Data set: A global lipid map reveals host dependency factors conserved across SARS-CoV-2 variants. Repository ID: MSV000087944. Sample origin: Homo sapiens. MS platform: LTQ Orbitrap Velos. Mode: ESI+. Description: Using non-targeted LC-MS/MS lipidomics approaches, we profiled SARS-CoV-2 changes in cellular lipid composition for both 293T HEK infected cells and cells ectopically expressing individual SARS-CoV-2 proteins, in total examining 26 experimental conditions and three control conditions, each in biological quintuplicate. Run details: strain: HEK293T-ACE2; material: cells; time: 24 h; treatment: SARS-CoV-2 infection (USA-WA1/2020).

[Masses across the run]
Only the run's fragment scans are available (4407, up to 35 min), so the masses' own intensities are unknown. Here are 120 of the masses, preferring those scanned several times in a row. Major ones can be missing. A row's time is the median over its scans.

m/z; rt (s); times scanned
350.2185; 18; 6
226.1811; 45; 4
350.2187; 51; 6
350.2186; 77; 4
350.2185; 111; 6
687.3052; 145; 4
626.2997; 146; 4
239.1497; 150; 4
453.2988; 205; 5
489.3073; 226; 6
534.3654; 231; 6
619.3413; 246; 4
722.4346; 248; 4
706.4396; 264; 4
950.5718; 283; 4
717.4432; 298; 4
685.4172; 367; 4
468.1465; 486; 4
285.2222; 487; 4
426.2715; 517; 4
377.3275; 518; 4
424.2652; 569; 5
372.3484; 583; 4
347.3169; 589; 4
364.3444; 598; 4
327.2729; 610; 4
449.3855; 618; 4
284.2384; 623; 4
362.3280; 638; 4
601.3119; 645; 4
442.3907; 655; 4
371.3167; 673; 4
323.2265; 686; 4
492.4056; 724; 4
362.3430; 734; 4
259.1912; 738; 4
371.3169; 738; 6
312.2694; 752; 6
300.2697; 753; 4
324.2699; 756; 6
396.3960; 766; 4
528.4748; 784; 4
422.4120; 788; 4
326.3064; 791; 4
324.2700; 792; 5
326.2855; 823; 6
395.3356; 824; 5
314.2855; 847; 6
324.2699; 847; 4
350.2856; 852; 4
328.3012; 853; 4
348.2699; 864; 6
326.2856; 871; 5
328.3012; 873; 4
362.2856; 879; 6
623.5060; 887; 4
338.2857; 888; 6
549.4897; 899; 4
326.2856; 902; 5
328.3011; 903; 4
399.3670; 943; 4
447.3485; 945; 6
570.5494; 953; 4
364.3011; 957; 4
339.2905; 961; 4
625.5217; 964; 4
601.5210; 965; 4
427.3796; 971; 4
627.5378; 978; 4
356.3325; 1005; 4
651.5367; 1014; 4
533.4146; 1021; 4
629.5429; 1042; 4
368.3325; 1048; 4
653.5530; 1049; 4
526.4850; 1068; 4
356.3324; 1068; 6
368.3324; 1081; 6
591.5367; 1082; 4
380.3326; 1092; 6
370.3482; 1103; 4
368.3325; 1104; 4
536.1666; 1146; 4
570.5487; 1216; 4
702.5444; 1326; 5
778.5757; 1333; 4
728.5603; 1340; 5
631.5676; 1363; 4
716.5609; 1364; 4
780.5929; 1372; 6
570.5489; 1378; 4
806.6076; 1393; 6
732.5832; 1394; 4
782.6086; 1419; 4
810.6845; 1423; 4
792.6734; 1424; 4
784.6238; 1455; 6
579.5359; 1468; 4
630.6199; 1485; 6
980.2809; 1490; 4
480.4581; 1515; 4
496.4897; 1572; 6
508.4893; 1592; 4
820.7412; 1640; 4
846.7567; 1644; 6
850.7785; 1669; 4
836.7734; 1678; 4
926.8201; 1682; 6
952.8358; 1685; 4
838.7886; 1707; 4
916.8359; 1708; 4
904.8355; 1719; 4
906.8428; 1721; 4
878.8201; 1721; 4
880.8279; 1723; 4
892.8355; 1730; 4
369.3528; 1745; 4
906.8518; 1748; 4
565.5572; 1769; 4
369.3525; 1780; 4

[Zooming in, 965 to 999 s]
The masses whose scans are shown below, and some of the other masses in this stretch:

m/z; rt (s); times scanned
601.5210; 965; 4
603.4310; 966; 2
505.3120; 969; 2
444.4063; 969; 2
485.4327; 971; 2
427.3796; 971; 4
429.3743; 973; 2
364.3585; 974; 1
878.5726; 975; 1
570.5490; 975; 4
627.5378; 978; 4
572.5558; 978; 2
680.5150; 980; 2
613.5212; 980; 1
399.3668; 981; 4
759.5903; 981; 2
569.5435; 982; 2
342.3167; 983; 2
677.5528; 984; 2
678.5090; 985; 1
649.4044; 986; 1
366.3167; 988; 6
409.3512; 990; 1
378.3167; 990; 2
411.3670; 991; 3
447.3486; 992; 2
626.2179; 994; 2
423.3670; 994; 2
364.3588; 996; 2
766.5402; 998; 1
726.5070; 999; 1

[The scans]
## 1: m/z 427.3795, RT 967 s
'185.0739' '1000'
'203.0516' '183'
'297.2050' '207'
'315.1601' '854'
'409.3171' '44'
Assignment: Composition C26H51O4+; not identified further. A better scan would help confirm this. Much of the strong signal is not assigned to this ion.

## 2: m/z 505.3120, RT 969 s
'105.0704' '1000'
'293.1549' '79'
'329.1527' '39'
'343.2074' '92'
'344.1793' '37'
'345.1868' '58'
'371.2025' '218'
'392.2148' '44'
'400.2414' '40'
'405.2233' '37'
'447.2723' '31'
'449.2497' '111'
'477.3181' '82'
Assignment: Mass differences fit C4H8 to 449.2497. Low-mass fragments fit 105.0704 C8H9+.

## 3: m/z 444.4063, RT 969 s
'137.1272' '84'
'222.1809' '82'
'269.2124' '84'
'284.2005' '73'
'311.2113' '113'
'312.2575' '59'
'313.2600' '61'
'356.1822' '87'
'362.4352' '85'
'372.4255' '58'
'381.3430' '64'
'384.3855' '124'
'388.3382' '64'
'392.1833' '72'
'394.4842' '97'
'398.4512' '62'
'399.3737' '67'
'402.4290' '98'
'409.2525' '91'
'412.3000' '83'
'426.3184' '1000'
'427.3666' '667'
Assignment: Best ion formula, uncertain: C26H54NO4+.

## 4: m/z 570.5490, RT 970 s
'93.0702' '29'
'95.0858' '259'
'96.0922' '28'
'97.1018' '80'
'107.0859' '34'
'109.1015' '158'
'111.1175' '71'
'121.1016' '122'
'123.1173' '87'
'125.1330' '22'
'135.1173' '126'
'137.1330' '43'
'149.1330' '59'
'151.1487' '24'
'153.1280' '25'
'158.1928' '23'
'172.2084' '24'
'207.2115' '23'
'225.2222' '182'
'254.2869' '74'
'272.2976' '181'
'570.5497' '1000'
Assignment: Low-mass fragments fit 153.1280 C10H17O+, 151.1487 C11H19+, 149.1330 C11H17+, 137.1330 C10H17+, 135.1173 C10H15+, 125.1330 C9H17+, 123.1173 C9H15+, 121.1016 C9H13+, 111.1175 C8H15+, 109.1015 C8H13+, 107.0859 C8H11+, 97.1018 C7H13+, 95.0858 C7H11+, 93.0702 C7H9+.

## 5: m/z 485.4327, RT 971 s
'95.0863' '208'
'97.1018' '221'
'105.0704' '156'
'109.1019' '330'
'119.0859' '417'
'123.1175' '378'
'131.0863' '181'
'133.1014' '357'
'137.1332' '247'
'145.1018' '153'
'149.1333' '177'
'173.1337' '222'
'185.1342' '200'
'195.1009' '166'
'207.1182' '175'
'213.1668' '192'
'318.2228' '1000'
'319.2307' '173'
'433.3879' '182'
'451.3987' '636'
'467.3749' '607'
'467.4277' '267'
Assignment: Low-mass fragments fit 173.1337 C13H17+, 149.1333 C11H17+, 145.1018 C11H13+, 137.1332 C10H17+, 133.1014 C10H13+, 131.0863 C10H11+, 123.1175 C9H15+, 119.0859 C9H11+, 109.1019 C8H13+, 105.0704 C8H9+, 97.1018 C7H13+, 95.0863 C7H11+.

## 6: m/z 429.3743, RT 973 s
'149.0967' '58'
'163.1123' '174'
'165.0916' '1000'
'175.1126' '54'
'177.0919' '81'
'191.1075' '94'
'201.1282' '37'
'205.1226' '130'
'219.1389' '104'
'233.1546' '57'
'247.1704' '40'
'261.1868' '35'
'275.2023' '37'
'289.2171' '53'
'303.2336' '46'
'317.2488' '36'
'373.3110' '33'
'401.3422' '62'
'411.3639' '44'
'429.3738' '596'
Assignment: Composition C29H49O2+; not identified further. (p = 0.97). Class: Prenol lipids.
Fragment ions: 149.0967 C10H13O+; 163.1123 C11H15O+; 165.0916 C10H13O2+; 175.1126 C12H15O+; 177.0919 C11H13O2+; 191.1075 C12H15O2+; 205.1226 C13H17O2+; 219.1389 C14H19O2+; 233.1546 C15H21O2+; 247.1704 C16H23O2+; 289.2171 C19H29O2+; 303.2336 C20H31O2+; 401.3422 C27H45O2+ (loss of C2H4); 411.3639 C29H47O+ (loss of H2O); 429.3738 precursor

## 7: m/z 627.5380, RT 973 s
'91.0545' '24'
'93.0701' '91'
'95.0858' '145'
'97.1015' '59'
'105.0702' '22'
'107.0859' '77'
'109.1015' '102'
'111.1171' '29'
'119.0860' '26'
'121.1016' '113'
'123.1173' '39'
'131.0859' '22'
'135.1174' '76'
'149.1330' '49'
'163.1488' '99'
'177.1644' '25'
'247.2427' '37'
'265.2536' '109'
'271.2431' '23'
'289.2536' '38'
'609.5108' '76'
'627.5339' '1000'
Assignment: C41H71O4+; most likely C41H72O5 as [M+H-H2O]+. No structure assigned. (p = 0.98). Class: Glycerolipids.
Fragment ions: 91.0545 C7H7+; 93.0701 C7H9+; 95.0858 C7H11+; 97.1015 C7H13+; 105.0702 C8H9+; 107.0859 C8H11+; 109.1015 C8H13+; 111.1171 C8H15+; 119.0860 C9H11+; 121.1016 C9H13+; 123.1173 C9H15+; 131.0859 C10H11+; 135.1174 C10H15+; 149.1330 C11H17+; 163.1488 C12H19+; 177.1644 C13H21+; 247.2427 C18H31+; 265.2536 C18H33O+; 271.2431 C20H31+; 289.2536 C20H33O+; 627.5339 precursor

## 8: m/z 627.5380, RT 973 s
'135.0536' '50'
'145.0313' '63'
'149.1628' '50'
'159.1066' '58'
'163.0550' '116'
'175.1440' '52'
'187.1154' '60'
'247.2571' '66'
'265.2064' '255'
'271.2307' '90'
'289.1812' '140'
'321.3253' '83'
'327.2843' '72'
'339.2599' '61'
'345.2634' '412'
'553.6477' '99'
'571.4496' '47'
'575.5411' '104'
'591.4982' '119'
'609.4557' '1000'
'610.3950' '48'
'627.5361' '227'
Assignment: Composition C41H71O4+; not identified further. A better scan would help confirm this. Much of the strong signal is not assigned to this ion.

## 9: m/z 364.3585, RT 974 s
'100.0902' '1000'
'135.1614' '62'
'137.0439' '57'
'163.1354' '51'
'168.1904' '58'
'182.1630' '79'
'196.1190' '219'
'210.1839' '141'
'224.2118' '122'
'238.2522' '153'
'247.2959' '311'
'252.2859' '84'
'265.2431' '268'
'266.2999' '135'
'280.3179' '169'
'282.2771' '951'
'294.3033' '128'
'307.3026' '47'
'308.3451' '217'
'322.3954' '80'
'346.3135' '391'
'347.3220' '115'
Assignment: Composition C24H46NO+; not identified further. A better scan would help confirm this. Much of the strong signal is not assigned to this ion.

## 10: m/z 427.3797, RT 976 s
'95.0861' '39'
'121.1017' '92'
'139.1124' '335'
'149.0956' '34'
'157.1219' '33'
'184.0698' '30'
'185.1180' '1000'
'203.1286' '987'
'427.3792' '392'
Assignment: C26H51O4+; most likely C26H50O4 as [M+H]+. No structure assigned. (p = 0.99). Class: Fatty Acyls.
Structure candidates for C26H50O4 [M+H]+, most likely first: bis (2ethylhexyl) sebacate, CCCCC(CC)COC(=O)CCCCCCCCC(=O)OCC(CC)CCCC 22%; Dioctyl sebacate, CCCCCCCCOC(=O)CCCCCCCCC(=O)OCCCCCCCC 9%; not listed 69%
Fragment ions: 121.1017 C9H13+; 139.1124 C9H15O+; 185.1180 C10H17O3+; 203.1286 C10H19O4+; 427.3792 precursor

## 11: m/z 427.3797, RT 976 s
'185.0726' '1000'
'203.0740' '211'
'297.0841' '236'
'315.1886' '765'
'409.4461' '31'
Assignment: Composition C26H51O4+; not identified further. A better scan would help confirm this. Much of the strong signal is not assigned to this ion.

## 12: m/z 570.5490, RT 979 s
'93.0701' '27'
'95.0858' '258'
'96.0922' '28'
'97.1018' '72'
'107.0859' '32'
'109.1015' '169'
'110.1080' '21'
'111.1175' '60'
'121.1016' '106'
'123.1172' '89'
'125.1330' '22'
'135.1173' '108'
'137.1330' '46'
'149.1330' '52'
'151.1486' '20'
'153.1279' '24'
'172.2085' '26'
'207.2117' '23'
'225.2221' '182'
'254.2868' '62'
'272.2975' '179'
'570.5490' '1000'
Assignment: Low-mass fragments fit 153.1279 C10H17O+, 151.1486 C11H19+, 149.1330 C11H17+, 137.1330 C10H17+, 135.1173 C10H15+, 125.1330 C9H17+, 123.1172 C9H15+, 121.1016 C9H13+, 111.1175 C8H15+, 109.1015 C8H13+, 107.0859 C8H11+, 97.1018 C7H13+, 95.0858 C7H11+, 93.0701 C7H9+.

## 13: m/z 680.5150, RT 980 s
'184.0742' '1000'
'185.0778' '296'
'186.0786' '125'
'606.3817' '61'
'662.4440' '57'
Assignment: Best ion formula, uncertain: C36H73NO8P+. What was isolated is the M+2 isotope of that ion. (p = 0.66)

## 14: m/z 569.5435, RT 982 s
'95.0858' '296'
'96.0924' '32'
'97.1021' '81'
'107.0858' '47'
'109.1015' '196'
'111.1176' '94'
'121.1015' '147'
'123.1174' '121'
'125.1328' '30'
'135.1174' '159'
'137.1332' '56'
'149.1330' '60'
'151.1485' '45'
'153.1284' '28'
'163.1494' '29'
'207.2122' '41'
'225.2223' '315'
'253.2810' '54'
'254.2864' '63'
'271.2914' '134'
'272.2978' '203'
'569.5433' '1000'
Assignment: Low-mass fragments fit 163.1494 C12H19+, 153.1284 C10H17O+, 151.1485 C11H19+, 149.1330 C11H17+, 137.1332 C10H17+, 135.1174 C10H15+, 125.1328 C9H17+, 123.1174 C9H15+, 121.1015 C9H13+, 111.1176 C8H15+, 109.1015 C8H13+, 107.0858 C8H11+, 97.1021 C7H13+, 95.0858 C7H11+.

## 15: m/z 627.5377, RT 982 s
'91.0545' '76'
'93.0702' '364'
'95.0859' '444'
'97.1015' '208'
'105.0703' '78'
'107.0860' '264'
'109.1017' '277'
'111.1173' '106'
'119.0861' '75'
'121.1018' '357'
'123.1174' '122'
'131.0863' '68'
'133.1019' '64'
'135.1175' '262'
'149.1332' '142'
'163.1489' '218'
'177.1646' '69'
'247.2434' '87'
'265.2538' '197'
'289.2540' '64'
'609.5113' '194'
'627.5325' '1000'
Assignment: Tentative formulas, best first: C41H71O4+, score 0.57. Assuming C41H71O4+: peaks explained: 289.2540 C20H33O+, 265.2538 C18H33O+, 247.2434 C18H31+, 177.1646 C13H21+, 163.1489 C12H19+, 149.1332 C11H17+, 135.1175 C10H15+, 133.1019 C10H13+, 131.0863 C10H11+, 123.1174 C9H15+, 121.1018 C9H13+, 119.0861 C9H11+, 111.1173 C8H15+, 109.1017 C8H13+, 107.0860 C8H11+, 105.0703 C8H9+, 97.1015 C7H13+, 95.0859 C7H11+, 93.0702 C7H9+, 91.0545 C7H7+.

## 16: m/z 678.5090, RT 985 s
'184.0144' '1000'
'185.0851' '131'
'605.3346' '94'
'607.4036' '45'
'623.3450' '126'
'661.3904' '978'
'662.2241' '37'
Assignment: Probably PC 28:0, C36H72NO8P, as [M+H]+. (p = 0.72).
Fragment ions: 185.0851 C12H11NO+•

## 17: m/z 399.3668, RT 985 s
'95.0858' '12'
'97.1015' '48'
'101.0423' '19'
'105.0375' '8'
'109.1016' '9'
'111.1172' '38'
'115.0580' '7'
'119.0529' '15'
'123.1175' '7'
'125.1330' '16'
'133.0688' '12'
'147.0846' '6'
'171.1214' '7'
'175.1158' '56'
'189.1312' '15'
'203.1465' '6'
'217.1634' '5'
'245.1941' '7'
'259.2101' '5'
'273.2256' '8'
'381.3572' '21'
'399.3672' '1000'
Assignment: Best ion formula, uncertain: C25H51OS+. (p = 0.69).
Fragment ions: 95.0858 C7H11+; 97.1015 C7H13+; 101.0423 C5H9S+; 105.0375 C4H9OS+; 109.1016 C8H13+; 111.1172 C8H15+; 115.0580 C6H11S+; 119.0529 C5H11OS+; 123.1175 C9H15+; 125.1330 C9H17+; 133.0688 C6H13OS+; 147.0846 C7H15OS+; 171.1214 C10H19S+; 175.1158 C9H19OS+; 189.1312 C10H21OS+; 203.1465 C11H23OS+; 217.1634 C12H25OS+; 245.1941 C14H29OS+; 259.2101 C15H31OS+; 273.2256 C16H33OS+; 381.3572 C25H49S+ (loss of H2O); 399.3672 precursor

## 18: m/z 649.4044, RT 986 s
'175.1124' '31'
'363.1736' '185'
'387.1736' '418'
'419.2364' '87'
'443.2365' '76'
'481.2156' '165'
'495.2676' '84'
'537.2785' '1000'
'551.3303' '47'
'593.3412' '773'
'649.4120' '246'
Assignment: Mass differences fit C4H8 to 593.3412. Tentative formulas, best first: C40H58O5P+, score 0.21.

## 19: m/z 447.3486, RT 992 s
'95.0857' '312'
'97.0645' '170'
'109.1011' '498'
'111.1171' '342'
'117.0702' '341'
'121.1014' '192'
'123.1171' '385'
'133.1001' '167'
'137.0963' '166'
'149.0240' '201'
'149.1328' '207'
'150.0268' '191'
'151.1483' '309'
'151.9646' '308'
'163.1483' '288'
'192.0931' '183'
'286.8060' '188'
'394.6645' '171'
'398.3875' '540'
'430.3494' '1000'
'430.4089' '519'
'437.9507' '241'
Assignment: Best ion formula, uncertain: C28H47O4+.

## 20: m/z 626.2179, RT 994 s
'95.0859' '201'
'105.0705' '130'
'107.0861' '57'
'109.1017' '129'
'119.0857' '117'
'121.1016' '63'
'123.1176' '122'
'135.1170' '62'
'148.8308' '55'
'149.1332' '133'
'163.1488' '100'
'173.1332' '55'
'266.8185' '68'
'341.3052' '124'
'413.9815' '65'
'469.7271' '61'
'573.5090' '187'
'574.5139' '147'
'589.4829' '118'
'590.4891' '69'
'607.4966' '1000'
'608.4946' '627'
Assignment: Likely siloxane background ion. A better scan would help confirm this. (p = 0.93)

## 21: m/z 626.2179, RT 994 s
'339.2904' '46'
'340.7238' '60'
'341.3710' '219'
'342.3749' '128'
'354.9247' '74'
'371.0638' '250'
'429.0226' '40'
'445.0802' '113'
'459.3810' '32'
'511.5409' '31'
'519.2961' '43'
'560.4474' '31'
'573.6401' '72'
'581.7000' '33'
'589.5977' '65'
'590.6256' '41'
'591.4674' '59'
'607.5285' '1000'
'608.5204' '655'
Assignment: Likely siloxane background ion. A better scan would help confirm this. (p = 0.93)

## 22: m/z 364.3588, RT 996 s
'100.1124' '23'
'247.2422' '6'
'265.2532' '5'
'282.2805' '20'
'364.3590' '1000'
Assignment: C24H46NO+; most likely C24H45NO as [M+H]+. No structure assigned. (p = 0.89).
Fragment ions: 100.1124 C6H14N+; 247.2422 C18H31+; 265.2532 C18H33O+ (loss of C6H13N); 282.2805 C18H36NO+ (loss of C6H10); 364.3590 precursor

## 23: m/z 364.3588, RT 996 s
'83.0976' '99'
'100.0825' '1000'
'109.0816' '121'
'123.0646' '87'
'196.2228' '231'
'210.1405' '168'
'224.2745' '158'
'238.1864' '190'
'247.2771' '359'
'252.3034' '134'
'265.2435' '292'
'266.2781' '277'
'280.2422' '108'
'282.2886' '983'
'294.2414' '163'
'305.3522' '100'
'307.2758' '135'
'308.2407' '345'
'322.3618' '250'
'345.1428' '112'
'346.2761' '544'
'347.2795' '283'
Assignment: Composition C24H46NO+; not identified further. A better scan would help confirm this. Much of the strong signal is not assigned to this ion.

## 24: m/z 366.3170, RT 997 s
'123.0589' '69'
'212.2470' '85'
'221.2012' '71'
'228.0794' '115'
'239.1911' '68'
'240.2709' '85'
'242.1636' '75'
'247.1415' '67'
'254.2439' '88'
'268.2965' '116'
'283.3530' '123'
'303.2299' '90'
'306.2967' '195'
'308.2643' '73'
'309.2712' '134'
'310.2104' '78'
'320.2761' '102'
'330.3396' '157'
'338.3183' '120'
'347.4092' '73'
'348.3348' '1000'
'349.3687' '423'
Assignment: Mass differences fit HCl to 330.3396, C2H6O to 320.2761, C2H4O2 to 306.2967.

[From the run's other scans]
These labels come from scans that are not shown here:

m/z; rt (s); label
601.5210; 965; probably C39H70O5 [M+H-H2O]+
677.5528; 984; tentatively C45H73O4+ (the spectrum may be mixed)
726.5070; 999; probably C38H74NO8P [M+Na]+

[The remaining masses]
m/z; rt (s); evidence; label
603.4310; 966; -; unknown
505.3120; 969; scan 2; unknown
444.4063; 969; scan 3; tentatively C26H54NO4+
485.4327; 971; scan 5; unknown
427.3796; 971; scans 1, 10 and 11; probably C26H50O4 [M+H]+
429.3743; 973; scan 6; C29H49O2+
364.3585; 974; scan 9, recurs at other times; probably C24H46NO+ (the spectrum may be mixed) (perhaps background, or a peak's tail)
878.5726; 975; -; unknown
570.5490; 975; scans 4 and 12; unknown
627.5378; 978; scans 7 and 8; probably C41H72O5 [M+H-H2O]+
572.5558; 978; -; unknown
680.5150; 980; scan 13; perhaps an isotope peak of C36H73NO8P+
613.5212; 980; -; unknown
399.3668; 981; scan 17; tentatively C25H51OS+
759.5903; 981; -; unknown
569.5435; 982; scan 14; unknown
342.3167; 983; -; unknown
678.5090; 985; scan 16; likely PC 28:0, C36H72NO8P [M+H]+
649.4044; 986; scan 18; unknown
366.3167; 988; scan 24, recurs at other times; unknown (perhaps background, or a peak's tail)
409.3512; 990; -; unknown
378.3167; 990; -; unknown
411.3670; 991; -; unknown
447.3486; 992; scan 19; tentatively C28H47O4+
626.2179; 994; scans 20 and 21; probably a siloxane background ion
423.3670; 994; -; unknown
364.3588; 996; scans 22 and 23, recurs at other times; probably C24H45NO [M+H]+ (perhaps background, or a peak's tail)
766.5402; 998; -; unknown